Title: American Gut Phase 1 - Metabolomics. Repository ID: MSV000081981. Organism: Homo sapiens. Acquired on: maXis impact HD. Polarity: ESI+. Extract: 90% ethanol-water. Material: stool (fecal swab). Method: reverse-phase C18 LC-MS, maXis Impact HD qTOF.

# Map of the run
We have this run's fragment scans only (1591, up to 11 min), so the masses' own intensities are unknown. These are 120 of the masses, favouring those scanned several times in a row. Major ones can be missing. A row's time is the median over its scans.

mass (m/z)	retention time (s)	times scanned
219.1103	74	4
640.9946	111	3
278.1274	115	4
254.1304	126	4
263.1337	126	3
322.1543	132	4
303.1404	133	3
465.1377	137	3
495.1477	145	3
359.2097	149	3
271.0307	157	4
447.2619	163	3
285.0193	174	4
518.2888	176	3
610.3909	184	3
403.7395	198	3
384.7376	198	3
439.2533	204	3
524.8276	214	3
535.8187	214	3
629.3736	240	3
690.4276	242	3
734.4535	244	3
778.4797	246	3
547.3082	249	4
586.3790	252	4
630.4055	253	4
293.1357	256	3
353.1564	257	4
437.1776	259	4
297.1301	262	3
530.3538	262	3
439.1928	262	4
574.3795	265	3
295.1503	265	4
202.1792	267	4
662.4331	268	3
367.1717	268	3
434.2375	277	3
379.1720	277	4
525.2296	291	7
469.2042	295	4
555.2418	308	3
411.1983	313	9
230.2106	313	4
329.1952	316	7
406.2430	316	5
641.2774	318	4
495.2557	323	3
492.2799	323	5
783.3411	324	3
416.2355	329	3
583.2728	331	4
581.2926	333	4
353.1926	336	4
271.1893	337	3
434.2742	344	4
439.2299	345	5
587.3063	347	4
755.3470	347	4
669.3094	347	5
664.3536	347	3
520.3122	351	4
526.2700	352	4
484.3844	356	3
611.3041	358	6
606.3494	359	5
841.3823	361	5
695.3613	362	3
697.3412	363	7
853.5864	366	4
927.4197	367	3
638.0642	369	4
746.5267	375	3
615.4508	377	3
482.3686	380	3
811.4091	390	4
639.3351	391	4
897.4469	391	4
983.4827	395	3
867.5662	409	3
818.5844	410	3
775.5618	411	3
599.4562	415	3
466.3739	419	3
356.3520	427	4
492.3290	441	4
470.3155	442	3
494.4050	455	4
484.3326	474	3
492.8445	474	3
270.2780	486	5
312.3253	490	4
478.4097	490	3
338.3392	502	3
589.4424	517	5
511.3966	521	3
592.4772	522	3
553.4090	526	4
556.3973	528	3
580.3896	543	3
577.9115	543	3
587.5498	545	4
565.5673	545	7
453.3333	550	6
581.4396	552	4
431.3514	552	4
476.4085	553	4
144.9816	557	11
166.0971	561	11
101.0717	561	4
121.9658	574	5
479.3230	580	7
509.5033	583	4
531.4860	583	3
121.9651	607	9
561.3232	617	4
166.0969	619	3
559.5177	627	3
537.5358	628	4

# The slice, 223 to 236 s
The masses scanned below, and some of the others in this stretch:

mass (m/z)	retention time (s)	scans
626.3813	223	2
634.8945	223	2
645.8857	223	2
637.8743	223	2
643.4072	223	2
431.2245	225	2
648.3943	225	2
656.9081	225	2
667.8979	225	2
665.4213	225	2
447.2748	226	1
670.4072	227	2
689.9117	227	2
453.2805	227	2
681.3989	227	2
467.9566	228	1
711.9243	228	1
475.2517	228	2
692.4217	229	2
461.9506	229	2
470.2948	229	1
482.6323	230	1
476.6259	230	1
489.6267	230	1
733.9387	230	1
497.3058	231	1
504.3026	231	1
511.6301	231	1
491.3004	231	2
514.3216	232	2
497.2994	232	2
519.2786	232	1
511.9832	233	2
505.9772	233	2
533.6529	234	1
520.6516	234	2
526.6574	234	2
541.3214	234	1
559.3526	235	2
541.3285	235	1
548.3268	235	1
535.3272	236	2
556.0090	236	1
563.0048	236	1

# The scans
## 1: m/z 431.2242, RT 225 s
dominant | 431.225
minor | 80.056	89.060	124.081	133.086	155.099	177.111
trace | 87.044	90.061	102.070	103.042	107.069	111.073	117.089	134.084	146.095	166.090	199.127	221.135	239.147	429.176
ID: Ion formula probably C19H36NaO9+. This ion alone may not settle the call.

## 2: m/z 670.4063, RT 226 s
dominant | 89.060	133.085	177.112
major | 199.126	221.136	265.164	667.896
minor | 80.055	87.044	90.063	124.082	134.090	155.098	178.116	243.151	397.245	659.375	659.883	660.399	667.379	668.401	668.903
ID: Small ions: 89.060 C4H9O2+, 87.044 C4H7O2+. Commonly read as 89.060 (polyethylene glycol unit), though other structures fit. No confident formula. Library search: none.

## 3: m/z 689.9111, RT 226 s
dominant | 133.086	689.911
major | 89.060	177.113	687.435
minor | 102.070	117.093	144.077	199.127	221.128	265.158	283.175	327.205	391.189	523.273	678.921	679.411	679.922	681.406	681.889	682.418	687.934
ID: Small ions: 133.086 C6H13O3+, 89.060 C4H9O2+. Commonly read as 133.086 (polyethylene glycol unit), 89.060 (polyethylene glycol unit), though other structures fit. No confident formula. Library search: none.

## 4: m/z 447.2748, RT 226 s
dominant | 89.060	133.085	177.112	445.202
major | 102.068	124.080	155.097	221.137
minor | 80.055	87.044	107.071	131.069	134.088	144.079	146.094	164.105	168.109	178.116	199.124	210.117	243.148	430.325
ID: Ion formula probably C26H39O6+. This ion alone may not settle the call. Estimated probability 0.57.

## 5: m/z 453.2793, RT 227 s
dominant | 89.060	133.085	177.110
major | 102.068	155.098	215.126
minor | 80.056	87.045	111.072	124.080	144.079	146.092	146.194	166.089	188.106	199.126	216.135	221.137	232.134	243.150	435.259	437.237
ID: Small ions: 89.060 C4H9O2+, 87.045 C4H7O2+. Commonly read as 89.060 (polyethylene glycol unit), though other structures fit. No confident formula. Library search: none.

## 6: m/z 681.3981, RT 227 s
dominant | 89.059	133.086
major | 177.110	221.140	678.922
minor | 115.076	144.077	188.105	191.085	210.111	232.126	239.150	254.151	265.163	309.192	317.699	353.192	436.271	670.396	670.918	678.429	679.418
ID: Small ions: 115.076 C6H11O2+, 89.059 C4H9O2+. Commonly read as 89.059 (polyethylene glycol unit), though other structures fit. No confident formula. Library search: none.

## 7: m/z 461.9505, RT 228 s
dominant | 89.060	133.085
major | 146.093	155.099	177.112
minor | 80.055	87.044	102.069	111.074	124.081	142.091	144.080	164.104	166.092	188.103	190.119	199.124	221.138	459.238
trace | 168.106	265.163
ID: Small ions: 144.080 C10H10N+, 89.060 C4H9O2+, 87.044 C4H7O2+. Commonly read as 89.060 (polyethylene glycol unit), though other structures fit. No confident formula. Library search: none.

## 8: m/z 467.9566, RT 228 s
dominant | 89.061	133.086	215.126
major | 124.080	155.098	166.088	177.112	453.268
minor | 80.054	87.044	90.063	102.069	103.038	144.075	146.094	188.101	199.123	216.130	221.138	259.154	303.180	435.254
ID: Small ions: 103.038 C4H7O3+, 87.044 C4H7O2+. No confident formula. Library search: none.

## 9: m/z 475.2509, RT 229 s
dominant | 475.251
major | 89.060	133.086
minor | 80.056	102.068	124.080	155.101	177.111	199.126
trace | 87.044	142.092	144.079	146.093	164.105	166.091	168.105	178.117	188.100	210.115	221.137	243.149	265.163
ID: Likely formula C21H40O10 ([M+Na]+, ion C21H40NaO10+). This ion alone may not settle the call. Estimated probability 0.75.

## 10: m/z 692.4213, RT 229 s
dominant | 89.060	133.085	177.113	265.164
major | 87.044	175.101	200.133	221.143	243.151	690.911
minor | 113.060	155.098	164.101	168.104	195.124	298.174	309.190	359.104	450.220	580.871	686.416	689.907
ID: Ion formula probably C34H62NO13+. A better scan would help confirm this.

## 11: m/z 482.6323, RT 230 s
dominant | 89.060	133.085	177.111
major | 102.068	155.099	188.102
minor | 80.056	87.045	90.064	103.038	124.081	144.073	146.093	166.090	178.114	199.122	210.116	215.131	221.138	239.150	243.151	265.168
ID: Small ions: 103.038 C4H7O3+, 89.060 C4H9O2+, 87.045 C4H7O2+. Commonly read as 89.060 (polyethylene glycol unit), though other structures fit. No confident formula. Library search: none.

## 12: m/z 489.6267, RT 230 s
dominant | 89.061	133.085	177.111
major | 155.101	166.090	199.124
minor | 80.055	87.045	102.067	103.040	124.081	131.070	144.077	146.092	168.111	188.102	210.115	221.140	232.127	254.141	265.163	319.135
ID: Small ions: 131.070 C6H11O3+, 87.045 C4H7O2+. No confident formula. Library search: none.

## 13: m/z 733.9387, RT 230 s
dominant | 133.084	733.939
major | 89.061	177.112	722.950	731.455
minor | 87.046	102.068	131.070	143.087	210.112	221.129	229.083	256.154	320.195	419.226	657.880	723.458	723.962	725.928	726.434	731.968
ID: Small ions: 131.070 C6H11O3+. No confident formula. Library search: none.

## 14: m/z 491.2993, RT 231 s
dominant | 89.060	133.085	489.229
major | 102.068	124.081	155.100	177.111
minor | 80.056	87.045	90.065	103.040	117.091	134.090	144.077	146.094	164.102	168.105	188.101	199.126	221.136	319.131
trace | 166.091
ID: Ion formula probably C28H43O7+. This ion alone may not settle the call. Estimated probability 0.63.

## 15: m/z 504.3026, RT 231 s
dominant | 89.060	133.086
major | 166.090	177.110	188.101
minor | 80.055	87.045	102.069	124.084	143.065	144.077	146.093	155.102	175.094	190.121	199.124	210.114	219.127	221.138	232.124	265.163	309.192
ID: Ion formula probably C21H46NO12+. A better scan would help confirm this. Estimated probability 0.80.

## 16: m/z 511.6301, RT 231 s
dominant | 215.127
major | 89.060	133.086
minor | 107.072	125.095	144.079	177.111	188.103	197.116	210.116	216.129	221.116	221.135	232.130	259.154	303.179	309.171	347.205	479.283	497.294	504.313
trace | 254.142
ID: Small ions: 133.086 C6H13O3+, 89.060 C4H9O2+. Commonly read as 133.086 (polyethylene glycol unit), 89.060 (polyethylene glycol unit), though other structures fit. No confident formula. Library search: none.

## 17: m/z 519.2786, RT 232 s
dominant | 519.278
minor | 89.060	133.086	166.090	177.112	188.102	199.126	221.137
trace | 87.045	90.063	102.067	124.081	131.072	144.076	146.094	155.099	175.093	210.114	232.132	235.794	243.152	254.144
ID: Ion formula probably C25H43O11+. A better scan would help confirm this. Estimated probability 0.89.
Candidates for C25H42O11 [M+H]+, with the chance of each: O=Cc1ccc(OCCOCCOCCOCCOCCOCCOCCOCCOCCO)cc1: 17% | other: 83%

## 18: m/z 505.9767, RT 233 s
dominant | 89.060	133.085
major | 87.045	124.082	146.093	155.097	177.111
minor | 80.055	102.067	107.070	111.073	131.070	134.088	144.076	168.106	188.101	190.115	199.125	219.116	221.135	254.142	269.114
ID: Small ions: 144.076 C5H10N3O2+, 131.070 C6H11O3+, 107.070 C4H11O3+, 89.060 C4H9O2+, 87.045 C4H7O2+. Commonly read as 89.060 (polyethylene glycol unit), though other structures fit. No confident formula. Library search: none.

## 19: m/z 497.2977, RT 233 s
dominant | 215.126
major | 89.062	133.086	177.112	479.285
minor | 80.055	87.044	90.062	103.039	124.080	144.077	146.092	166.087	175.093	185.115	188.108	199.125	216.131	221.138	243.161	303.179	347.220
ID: Neutral losses: H2O to 479.285. Small ions: 146.092 C5H12N3O2+, 133.086 C6H13O3+, 103.039 C4H7O3+, 87.044 C4H7O2+. Commonly read as 133.086 (polyethylene glycol unit), though other structures fit. No confident formula. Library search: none.

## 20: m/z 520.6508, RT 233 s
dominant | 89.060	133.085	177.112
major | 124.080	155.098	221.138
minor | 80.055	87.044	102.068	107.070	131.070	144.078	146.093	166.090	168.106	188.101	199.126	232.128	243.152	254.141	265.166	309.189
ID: Small ions: 107.070 C4H11O3+, 89.060 C4H9O2+, 87.044 C4H7O2+. Commonly read as 89.060 (polyethylene glycol unit), though other structures fit. No confident formula. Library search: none.

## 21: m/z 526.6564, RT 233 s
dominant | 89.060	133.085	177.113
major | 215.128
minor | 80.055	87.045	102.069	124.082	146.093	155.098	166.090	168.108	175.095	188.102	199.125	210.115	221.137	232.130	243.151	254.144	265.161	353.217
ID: Small ions: 89.060 C4H9O2+, 87.045 C4H7O2+. Commonly read as 89.060 (polyethylene glycol unit), though other structures fit. No confident formula. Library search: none.

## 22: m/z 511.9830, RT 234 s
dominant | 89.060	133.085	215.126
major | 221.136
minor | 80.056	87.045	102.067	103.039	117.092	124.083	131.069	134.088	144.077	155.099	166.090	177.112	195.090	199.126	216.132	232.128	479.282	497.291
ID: Small ions: 103.039 C4H7O3+, 89.060 C4H9O2+, 87.045 C4H7O2+. Commonly read as 89.060 (polyethylene glycol unit), though other structures fit. No confident formula. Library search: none.

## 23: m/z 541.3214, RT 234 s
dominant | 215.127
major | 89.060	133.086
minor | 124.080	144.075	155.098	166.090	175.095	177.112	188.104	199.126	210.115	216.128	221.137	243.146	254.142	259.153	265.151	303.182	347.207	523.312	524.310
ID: Neutral losses: H2O to 523.312. Fragment formulas: 215.127 C11H19O4+, 133.086 C6H13O3+, 89.060 C4H9O2+. Ion formula probably C25H49O12+. Estimated probability 0.71.
Candidates for C25H48O12 [M+H]+, with the chance of each: O=C(O)CCCCCCCC(=O)OCCOCCOCCOCCOCCOCCOCCOCCO (in silico): 17% | other: 83%

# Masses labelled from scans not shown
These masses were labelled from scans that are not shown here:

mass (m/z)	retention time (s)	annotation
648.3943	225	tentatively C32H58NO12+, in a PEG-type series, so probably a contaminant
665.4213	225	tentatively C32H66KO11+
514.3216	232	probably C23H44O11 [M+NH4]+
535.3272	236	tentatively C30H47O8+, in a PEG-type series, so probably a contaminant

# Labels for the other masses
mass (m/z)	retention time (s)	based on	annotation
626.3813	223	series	probably an ethoxylated polymer, in a series with steps of C2H4O
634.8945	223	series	probably an ethoxylated polymer, in a series with steps of C2H4O
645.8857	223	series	probably an ethoxylated polymer, in a series with steps of C2H4O
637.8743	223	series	probably an ethoxylated polymer, in a series with steps of C2H4O
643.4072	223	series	probably an ethoxylated polymer, in a series with steps of C2H4O
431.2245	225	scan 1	tentatively C19H36NaO9+
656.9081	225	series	probably an ethoxylated polymer, in a series with steps of C2H4O
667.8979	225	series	probably an ethoxylated polymer, in a series with steps of C2H4O
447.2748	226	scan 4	tentatively C26H39O6+, in a PEG-type series, so probably a contaminant
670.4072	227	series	probably an ethoxylated polymer, in a series with steps of C2H4O
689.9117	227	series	probably an ethoxylated polymer, in a series with steps of C2H4O
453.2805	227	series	probably an ethoxylated polymer, in a series with steps of C2H4O
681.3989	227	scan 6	unassigned
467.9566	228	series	probably an ethoxylated polymer, in a series with steps of C2H4O
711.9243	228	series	probably an ethoxylated polymer, in a series with steps of C2H4O
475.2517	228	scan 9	probably C21H40O10 [M+Na]+
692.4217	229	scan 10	tentatively C34H62NO13+, in a PEG-type series, so probably a contaminant
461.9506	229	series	probably an ethoxylated polymer, in a series with steps of C2H4O
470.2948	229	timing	probably [M+NH4]+ of the molecule that gives 475.2517 (C21H40O10)
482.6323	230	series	probably an ethoxylated polymer, in a series with steps of C2H4O
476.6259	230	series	probably an ethoxylated polymer, in a series with steps of C2H4O
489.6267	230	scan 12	unassigned
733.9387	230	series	probably an ethoxylated polymer, in a series with steps of C2H4O
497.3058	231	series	probably an ethoxylated polymer, in a series with steps of C2H4O
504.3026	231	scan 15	tentatively C21H46NO12+
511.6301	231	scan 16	unassigned
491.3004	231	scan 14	tentatively C28H43O7+, in a PEG-type series, so probably a contaminant
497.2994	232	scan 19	unassigned
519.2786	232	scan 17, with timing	tentatively C25H43O11+, though it may just be [M+Na]+ of the molecule that gives 514.3216 (C23H44O11)
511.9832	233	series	probably an ethoxylated polymer, in a series with steps of C2H4O
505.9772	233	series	probably an ethoxylated polymer, in a series with steps of C2H4O
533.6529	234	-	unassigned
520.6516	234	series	probably an ethoxylated polymer, in a series with steps of C2H4O
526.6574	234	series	probably an ethoxylated polymer, in a series with steps of C2H4O
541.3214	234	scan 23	tentatively C25H49O12+, in a PEG-type series, so probably a contaminant
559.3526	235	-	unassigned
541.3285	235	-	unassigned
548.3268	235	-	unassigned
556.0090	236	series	probably an ethoxylated polymer, in a series with steps of C2H4O
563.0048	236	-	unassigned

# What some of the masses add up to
- At 228 s, 2 masses probably come from one molecule, C21H40O10: 475.2517 [M+Na]+ and 470.2948 [M+NH4]+.